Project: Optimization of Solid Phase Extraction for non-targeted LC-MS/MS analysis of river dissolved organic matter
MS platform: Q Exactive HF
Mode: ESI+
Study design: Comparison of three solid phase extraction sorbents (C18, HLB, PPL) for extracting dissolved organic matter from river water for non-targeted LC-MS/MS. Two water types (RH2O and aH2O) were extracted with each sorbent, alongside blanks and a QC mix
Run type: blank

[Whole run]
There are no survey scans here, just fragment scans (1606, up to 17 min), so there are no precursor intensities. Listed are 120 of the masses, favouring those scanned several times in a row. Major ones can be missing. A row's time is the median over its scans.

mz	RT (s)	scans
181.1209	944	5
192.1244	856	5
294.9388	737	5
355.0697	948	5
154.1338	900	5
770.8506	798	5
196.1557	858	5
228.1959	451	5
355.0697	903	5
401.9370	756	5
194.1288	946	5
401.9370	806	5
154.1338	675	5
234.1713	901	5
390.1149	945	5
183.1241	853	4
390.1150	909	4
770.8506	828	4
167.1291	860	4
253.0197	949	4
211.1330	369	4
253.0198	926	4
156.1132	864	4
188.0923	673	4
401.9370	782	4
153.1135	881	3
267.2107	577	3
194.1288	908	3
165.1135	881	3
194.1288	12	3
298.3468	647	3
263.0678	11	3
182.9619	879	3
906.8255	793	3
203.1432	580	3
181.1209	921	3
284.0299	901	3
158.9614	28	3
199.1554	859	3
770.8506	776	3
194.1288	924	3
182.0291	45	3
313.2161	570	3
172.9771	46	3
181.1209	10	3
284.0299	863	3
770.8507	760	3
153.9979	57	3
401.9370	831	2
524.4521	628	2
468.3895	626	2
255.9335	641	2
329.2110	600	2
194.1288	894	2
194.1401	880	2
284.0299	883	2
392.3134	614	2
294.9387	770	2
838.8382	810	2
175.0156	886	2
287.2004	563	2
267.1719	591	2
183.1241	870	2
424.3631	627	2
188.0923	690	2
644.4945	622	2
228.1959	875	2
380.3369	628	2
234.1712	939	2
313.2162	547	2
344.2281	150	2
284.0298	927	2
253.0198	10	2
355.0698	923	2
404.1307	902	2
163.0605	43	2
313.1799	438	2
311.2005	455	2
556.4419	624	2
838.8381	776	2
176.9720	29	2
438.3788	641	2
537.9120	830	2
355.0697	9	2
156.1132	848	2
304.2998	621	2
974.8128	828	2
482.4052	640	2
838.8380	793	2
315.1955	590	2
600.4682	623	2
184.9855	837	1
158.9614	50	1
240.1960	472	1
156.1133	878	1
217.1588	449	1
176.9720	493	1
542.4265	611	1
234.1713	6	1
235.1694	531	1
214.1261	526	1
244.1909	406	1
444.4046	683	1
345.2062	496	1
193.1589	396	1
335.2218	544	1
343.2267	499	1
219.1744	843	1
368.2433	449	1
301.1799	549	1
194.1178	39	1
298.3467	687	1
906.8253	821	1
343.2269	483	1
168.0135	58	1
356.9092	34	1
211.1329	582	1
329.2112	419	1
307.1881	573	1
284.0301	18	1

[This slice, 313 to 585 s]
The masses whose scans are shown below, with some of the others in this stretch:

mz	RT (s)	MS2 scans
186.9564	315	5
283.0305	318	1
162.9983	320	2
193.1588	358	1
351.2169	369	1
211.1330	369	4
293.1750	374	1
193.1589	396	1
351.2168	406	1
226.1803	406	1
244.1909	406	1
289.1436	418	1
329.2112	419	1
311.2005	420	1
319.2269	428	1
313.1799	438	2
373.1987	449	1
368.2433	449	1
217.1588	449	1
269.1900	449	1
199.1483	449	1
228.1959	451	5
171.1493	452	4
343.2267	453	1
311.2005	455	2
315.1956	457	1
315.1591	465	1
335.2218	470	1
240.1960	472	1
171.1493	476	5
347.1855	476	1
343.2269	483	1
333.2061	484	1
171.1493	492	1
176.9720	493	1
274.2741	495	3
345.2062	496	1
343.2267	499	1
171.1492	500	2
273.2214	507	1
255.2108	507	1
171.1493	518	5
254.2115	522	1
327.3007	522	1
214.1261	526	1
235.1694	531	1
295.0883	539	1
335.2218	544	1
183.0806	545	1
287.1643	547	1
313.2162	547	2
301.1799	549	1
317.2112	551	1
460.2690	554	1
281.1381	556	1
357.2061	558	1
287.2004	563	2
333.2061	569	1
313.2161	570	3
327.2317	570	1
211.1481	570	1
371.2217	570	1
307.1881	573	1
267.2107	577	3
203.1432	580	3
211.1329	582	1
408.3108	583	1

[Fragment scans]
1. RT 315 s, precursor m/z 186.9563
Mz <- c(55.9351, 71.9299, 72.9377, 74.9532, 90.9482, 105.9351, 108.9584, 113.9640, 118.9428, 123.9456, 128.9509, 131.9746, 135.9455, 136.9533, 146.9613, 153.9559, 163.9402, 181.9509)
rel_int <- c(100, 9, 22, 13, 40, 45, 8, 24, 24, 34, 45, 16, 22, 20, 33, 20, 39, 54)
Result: Reads as inorganic or metal-containing ion.

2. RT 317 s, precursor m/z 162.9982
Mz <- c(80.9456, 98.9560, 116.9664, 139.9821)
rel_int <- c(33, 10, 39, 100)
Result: Reads as inorganic or metal-containing ion.

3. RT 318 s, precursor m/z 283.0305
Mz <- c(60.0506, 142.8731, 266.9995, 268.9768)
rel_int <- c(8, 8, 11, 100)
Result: Reads as inorganic or metal-containing ion. This scan alone may not settle the call.

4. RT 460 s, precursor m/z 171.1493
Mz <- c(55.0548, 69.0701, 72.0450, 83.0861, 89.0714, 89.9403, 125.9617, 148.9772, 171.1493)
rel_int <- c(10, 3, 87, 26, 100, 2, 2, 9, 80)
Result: Assigned product ions: 89.0714 C3H9N2O+, 83.0861 C6H11+, 72.0450 C3H6NO+. C9H19N2O+; most likely C9H18N2O as [M+H]+. No structure assigned.
Ranked candidates for C9H18N2O [M+H]+: 3-Cyclohexyl-1,1-dimethylurea, CN(C)C(=O)NC1CCCCC1 (0.24); none of these (0.76)

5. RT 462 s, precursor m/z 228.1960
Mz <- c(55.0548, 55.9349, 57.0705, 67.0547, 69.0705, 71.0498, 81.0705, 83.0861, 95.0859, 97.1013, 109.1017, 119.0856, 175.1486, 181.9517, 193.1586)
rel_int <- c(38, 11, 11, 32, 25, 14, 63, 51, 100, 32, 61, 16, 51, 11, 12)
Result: Assigned product ions: 109.1017 C8H13+, 95.0859 C7H11+, 83.0861 C6H11+, 81.0705 C6H9+. Ion formula C13H26NO2+; adduct and structure open.

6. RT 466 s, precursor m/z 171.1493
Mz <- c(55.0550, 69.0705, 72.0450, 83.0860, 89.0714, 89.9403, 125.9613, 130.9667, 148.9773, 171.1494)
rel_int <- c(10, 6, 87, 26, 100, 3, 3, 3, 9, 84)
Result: C9H19N2O+; most likely C9H18N2O as [M+H]+. No structure assigned.
Ranked candidates for C9H18N2O [M+H]+: 3-Cyclohexyl-1,1-dimethylurea, CN(C)C(=O)NC1CCCCC1 (0.24); none of these (0.76)

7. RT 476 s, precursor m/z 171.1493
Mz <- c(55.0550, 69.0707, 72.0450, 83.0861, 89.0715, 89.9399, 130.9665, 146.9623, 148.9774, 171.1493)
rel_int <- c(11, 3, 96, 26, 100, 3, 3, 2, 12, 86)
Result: Fragment formulas: 89.0715 C3H9N2O+, 83.0861 C6H11+, 72.0450 C3H6NO+. C9H19N2O+; most likely C9H18N2O as [M+H]+. No structure assigned.
Ranked candidates for C9H18N2O [M+H]+: 3-Cyclohexyl-1,1-dimethylurea, CN(C)C(=O)NC1CCCCC1 (0.24); none of these (0.76)

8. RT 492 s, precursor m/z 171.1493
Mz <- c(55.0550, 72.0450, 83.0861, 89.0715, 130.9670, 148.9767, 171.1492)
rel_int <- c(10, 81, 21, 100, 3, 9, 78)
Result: Assigned product ions: 89.0715 C3H9N2O+, 83.0861 C6H11+, 72.0450 C3H6NO+, 55.0550 C4H7+. C9H19N2O+; most likely C9H18N2O as [M+H]+. No structure assigned.
Ranked candidates for C9H18N2O [M+H]+: 3-Cyclohexyl-1,1-dimethylurea, CN(C)C(=O)NC1CCCCC1 (0.24); none of these (0.76)

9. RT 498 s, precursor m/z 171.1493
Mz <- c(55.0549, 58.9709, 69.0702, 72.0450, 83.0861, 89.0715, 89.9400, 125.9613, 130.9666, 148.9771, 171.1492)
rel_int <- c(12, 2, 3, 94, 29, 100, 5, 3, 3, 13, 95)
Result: Assigned product ions: 89.0715 C3H9N2O+, 83.0861 C6H11+, 72.0450 C3H6NO+. C9H19N2O+; most likely C9H18N2O as [M+H]+. No structure assigned.
Ranked candidates for C9H18N2O [M+H]+: 3-Cyclohexyl-1,1-dimethylurea, CN(C)C(=O)NC1CCCCC1 (0.24); none of these (0.76)

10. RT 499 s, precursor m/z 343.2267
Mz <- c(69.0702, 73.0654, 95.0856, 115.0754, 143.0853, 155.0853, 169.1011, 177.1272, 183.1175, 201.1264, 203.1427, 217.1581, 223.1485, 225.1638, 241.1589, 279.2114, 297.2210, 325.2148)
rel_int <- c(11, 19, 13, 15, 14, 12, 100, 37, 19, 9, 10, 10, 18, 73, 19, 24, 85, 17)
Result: Assigned product ions: 225.1638 C17H21+, 169.1011 C13H13+. Ion formula C22H31O3+; adduct and structure open.

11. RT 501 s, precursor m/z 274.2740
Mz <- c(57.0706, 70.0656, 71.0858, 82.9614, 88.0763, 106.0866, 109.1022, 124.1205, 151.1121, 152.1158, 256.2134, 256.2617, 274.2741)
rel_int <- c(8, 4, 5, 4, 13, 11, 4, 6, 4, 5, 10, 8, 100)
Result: Fragment formulas: 109.1022 C8H13+, 106.0866 C4H12NO2+, 88.0763 C4H10NO+, 71.0858 C5H11+, 70.0656 C4H8N+, 57.0706 C4H9+. C16H36NO2+; most likely C16H35NO2 as [M+H]+. No structure assigned.
Ranked candidates: Lauryldiethanolamine, CCCCCCCCCCCCN(CCO)CCO as [M+H]+ (0.39); Palmitic acid, CCCCCCCCCCCCCCCC(=O)O as [M+NH4]+ (0.27); none of these (0.34)

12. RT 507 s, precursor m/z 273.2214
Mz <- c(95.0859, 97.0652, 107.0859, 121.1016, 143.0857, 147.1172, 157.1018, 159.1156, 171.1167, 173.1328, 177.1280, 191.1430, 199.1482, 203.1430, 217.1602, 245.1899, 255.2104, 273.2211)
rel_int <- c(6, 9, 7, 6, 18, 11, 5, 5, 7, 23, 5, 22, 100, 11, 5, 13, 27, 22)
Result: Fragments: 199.1482 C15H19+, 191.1430 C13H19O+, 173.1328 C13H17+, 143.0857 C11H11+. Ion formula C19H29O+; adduct and structure open.
Ranked candidates: Androsterone, CC12CCC3C(CCC4CC(O)CCC43C)C1CCC2=O as [M+H-H2O]+ (0.21); 5a-Androst-3-en-17-one, CC12CCC3C(CCC4C=CCCC43C)C1CCC2=O as [M+H]+ (0.06); CC(=O)C1CCC2=C(CCC3C2(C)CCC(O)C3(C)C)C1 as [M+H-H2O]+ (0.03); none of these (0.70)

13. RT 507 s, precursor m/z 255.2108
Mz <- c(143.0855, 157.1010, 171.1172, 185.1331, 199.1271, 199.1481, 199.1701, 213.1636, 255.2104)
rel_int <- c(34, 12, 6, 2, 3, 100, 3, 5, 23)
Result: Fragment formulas: 199.1481 C15H19+, 157.1010 C12H13+, 143.0855 C11H11+. Ion formula C19H27+; adduct and structure open.
Ranked candidates: CC(C)c1ccc2c(c1)C(O)C1C(C)(C)CCCC21C as [M+H-H2O]+ (0.17); 4,5,5,8,8-pentamethyl-1,2,3,4,6,7-hexahydroanthracen-1-ol, CC1CCC(O)c2cc3c(cc21)C(C)(C)CCC3(C)C as [M+H-H2O]+ (0.08); 1,1,4a-trimethyl-7-propan-2-yl-3,4-dihydro-2H-fluorene, CC(C)c1ccc2c(c1)C=C1C(C)(C)CCCC12C as [M+H]+ (0.03); none of these (0.72)

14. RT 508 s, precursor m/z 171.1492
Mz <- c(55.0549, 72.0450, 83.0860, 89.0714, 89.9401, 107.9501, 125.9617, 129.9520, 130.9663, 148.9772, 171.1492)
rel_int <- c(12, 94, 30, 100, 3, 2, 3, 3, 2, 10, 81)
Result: Peaks explained: 89.0714 C3H9N2O+, 72.0450 C3H6NO+. C9H19N2O+; most likely C9H18N2O as [M+H]+. No structure assigned.
Ranked candidates for C9H18N2O [M+H]+: 3-Cyclohexyl-1,1-dimethylurea, CN(C)C(=O)NC1CCCCC1 (0.24); none of these (0.76)

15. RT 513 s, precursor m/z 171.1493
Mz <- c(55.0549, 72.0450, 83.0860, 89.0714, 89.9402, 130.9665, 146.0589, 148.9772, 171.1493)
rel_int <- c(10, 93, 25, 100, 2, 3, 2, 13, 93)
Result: Fragments: 89.0714 C3H9N2O+, 72.0450 C3H6NO+. C9H19N2O+; most likely C9H18N2O as [M+H]+. No structure assigned.
Ranked candidates for C9H18N2O [M+H]+: 3-Cyclohexyl-1,1-dimethylurea, CN(C)C(=O)NC1CCCCC1 (0.24); none of these (0.76)

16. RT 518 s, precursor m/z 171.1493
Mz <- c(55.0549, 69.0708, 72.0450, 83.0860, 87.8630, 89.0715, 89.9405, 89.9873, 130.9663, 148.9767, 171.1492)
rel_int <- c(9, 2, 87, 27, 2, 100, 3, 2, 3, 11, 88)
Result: Fragment formulas: 89.0715 C3H9N2O+, 83.0860 C6H11+, 72.0450 C3H6NO+. C9H19N2O+; most likely C9H18N2O as [M+H]+. No structure assigned.
Ranked candidates for C9H18N2O [M+H]+: 3-Cyclohexyl-1,1-dimethylurea, CN(C)C(=O)NC1CCCCC1 (0.24); none of these (0.76)

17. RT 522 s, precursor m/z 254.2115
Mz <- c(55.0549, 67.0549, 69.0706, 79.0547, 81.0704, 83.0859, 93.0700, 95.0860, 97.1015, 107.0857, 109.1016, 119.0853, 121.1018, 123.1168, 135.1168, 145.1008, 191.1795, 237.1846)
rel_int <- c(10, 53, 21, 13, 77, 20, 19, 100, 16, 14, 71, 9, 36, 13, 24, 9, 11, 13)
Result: Assigned ions: 95.0860 C7H11+, 81.0704 C6H9+. Ion formula C15H28NO2+; adduct and structure open.

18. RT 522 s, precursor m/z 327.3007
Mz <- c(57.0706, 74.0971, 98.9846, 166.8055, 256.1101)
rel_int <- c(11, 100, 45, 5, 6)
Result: Assigned ions: 74.0971 C4H12N+, 57.0706 C4H9+. Ion formula C19H39N2O2+; adduct and structure open.

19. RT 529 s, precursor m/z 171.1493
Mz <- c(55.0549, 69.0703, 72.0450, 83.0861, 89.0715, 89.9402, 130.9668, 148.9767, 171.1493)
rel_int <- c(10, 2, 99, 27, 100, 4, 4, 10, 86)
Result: Assigned ions: 89.0715 C3H9N2O+, 83.0861 C6H11+, 72.0450 C3H6NO+, 55.0549 C4H7+. C9H19N2O+; most likely C9H18N2O as [M+H]+. No structure assigned.
Ranked candidates for C9H18N2O [M+H]+: 3-Cyclohexyl-1,1-dimethylurea, CN(C)C(=O)NC1CCCCC1 (0.24); none of these (0.76)

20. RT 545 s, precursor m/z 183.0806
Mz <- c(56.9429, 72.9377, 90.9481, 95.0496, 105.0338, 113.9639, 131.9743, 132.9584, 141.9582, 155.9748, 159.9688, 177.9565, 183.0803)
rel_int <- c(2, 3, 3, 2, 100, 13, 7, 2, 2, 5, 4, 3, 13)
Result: [M+H]+ of C13H10O: Benzophenone, O=C(c1ccccc1)c1ccccc1.
Ranked candidates for C13H10O [M+H]+: Benzophenone, O=C(c1ccccc1)c1ccccc1 (0.94); none of these (0.06)

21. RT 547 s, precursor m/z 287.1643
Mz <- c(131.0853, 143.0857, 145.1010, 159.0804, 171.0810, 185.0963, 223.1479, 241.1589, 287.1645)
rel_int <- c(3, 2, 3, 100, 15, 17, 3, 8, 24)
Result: Fragments: 241.1589 C17H21O+, 185.0963 C13H13O+, 171.0810 C12H11O+, 159.0804 C11H11O+. C18H23O3+; most likely C18H22O3 as [M+H]+. No structure assigned. Class: Prenol lipids.
Ranked candidates for C18H22O3 [M+H]+: Cc1ccc2c(c1)C(=O)CC1C(C)(C(=O)O)CCCC21C (0.31); Cc1ccc2c(c1)C1(C)CCCC(C)(C(=O)O)C1CC2=O (in silico) (0.04); C=C1CC2C(C)(C(=O)O)CCCC2(C)c2cc(O)ccc21 (0.04); none of these (0.61)

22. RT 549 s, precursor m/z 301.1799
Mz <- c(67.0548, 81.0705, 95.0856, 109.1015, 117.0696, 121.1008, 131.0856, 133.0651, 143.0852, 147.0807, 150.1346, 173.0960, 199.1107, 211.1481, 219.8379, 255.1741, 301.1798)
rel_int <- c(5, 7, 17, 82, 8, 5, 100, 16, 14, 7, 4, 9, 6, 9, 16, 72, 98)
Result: Assigned ions: 131.0856 C10H11+, 109.1015 C8H13+, 95.0856 C7H11+. C19H25O3+; most likely C19H24O3 as [M+H]+. No structure assigned.
Ranked candidates for C19H24O3 [M+H]+: Angustanoic acid G, CC(=O)c1ccc2c(c1)CCC1C(C)(C(=O)O)CCCC21C (0.49); none of these (0.51)

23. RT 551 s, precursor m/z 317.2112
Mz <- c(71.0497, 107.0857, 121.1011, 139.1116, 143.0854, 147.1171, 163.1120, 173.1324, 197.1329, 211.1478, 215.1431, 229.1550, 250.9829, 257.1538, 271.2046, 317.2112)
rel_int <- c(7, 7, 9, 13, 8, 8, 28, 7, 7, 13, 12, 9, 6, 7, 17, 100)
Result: Peaks explained: 215.1431 C15H19O+, 163.1120 C11H15O+, 139.1116 C9H15O+, 121.1011 C9H13+. Ion formula C20H29O3+; adduct and structure open.
Ranked candidates: CC(C)c1ccc2c(c1)C(O)CC1C(C)(C(=O)O)CCCC21C as [M+H]+ (0.18); CC(C)C1(O)C=C2C(=O)CC3C(C)(C(=O)O)CCCC3(C)C2CC1 as [M+H-H2O]+ (0.09); 7-oxo-13-epi-pimara-8,15-dien-18-oic acid, C=CC1(C)CCC2=C(C1)C(=O)CC1C(C)(C(=O)O)CCCC21C as [M+H]+ (0.06); CC(C)C1=CCC2C(=CCC3C(C)(C(=O)O)CCCC23C)C1=O as [M+H]+ (0.06); CC1=CC23CCC4C(C)(C(=O)O)CCCC4(C)C2CC1C(=O)C3 as [M+H]+ (0.03); none of these (0.58)

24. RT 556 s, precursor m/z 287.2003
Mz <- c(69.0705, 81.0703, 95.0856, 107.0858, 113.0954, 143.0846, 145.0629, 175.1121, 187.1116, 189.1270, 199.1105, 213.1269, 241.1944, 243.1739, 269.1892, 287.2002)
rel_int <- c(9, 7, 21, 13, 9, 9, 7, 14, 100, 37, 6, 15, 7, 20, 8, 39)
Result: Fragment formulas: 189.1270 C13H17O+, 187.1116 C13H15O+, 175.1121 C12H15O+, 107.0858 C8H11+, 95.0856 C7H11+, 69.0705 C5H9+. Ion formula C19H27O2+; adduct and structure open.

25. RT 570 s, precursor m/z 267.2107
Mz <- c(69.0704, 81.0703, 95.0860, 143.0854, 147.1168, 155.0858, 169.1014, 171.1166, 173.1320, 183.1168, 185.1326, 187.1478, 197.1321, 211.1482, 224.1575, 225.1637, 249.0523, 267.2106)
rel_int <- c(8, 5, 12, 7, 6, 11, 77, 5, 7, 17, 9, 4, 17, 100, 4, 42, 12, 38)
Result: Ion formula C20H27+; adduct and structure open.

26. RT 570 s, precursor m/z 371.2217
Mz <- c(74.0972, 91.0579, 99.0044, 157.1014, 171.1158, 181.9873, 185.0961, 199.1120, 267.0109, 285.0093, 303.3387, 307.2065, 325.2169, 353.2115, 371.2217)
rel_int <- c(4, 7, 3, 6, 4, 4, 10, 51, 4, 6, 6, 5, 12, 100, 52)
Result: Peaks explained: 353.2115 C23H29O3+, 325.2169 C22H29O2+, 307.2065 C22H27O+, 199.1120 C14H15O+, 185.0961 C13H13O+, 157.1014 C12H13+. Ion formula C23H31O4+; adduct and structure open.
Ranked candidates for C23H30O4 [M+H]+: CC(C=CC1(O)C(C)=C(C#CC2CCCCC2)C(=O)CC1(C)C)=CC(=O)O (0.12); Cc1c(O)ccc2c1C=CC1(C)C3CCC21OC1(OC(C)C(C)C1O)C3C (0.05); none of these (0.83)

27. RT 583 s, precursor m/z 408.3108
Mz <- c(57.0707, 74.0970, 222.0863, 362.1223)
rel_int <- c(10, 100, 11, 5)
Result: Fragments: 74.0970 C4H12N+, 57.0707 C4H9+. Ion formula C24H42NO4+; adduct and structure open.

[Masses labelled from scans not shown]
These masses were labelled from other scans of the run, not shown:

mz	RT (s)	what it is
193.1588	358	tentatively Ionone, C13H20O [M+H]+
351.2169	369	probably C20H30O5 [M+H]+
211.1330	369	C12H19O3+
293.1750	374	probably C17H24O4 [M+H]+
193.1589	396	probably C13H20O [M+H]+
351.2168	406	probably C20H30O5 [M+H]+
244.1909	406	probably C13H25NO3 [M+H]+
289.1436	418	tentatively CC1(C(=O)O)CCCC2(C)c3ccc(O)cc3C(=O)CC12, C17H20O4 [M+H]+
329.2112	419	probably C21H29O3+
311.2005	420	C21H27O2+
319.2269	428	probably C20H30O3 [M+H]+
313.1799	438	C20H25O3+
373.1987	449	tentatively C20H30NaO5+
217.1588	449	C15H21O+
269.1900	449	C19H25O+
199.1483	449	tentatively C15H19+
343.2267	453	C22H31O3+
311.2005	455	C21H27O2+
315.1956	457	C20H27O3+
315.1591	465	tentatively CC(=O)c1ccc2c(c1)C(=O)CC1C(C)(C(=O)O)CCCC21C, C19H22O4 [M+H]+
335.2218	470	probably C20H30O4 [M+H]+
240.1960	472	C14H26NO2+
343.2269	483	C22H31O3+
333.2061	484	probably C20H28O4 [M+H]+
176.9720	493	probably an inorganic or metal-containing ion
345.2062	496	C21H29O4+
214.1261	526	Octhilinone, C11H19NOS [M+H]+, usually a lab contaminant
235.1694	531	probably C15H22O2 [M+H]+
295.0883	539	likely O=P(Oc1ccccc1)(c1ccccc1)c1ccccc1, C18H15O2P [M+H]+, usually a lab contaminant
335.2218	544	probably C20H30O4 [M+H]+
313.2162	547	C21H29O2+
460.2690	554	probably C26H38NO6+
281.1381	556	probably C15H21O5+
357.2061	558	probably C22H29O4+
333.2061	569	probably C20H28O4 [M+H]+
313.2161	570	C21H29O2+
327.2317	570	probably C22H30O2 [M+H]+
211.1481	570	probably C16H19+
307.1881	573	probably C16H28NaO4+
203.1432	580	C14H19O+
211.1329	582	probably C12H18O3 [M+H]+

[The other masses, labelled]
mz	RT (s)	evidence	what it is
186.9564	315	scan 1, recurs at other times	probably an inorganic or metal-containing ion (perhaps background, or a peak's tail)
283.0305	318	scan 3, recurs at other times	probably an inorganic or metal-containing ion (perhaps background, or a peak's tail)
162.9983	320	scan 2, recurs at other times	probably an inorganic or metal-containing ion (perhaps background, or a peak's tail)
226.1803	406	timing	probably [M+H-H2O]+ of the molecule that gives 244.1909 (C13H25NO3)
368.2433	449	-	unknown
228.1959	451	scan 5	C13H26NO2+
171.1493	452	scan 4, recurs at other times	probably C9H18N2O [M+H]+ (perhaps background, or a peak's tail)
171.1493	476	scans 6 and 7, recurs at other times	probably C9H18N2O [M+H]+ (perhaps background, or a peak's tail)
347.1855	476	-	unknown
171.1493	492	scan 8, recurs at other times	probably C9H18N2O [M+H]+ (perhaps background, or a peak's tail)
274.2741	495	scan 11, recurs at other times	probably C16H35NO2 [M+H]+ (perhaps background, or a peak's tail)
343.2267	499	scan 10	C22H31O3+
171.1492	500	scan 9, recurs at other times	probably C9H18N2O [M+H]+ (perhaps background, or a peak's tail)
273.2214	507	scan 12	C19H29O+
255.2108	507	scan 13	C19H27+
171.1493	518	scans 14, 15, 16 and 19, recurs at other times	probably C9H18N2O [M+H]+ (perhaps background, or a peak's tail)
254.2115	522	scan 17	C15H28NO2+
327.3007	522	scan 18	C19H39N2O2+
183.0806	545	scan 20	Benzophenone, C13H10O [M+H]+, usually a lab contaminant
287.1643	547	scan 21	probably C18H22O3 [M+H]+
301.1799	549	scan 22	probably C19H24O3 [M+H]+
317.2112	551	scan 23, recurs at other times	C20H29O3+ (perhaps background, or a peak's tail)
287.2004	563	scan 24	C19H27O2+
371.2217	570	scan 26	C23H31O4+
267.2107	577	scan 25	C20H27+
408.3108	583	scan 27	C24H42NO4+

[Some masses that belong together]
- At 406 s, 2 masses probably come from one molecule, C13H25NO3: 244.1909 [M+H]+ and 226.1803 [M+H-H2O]+.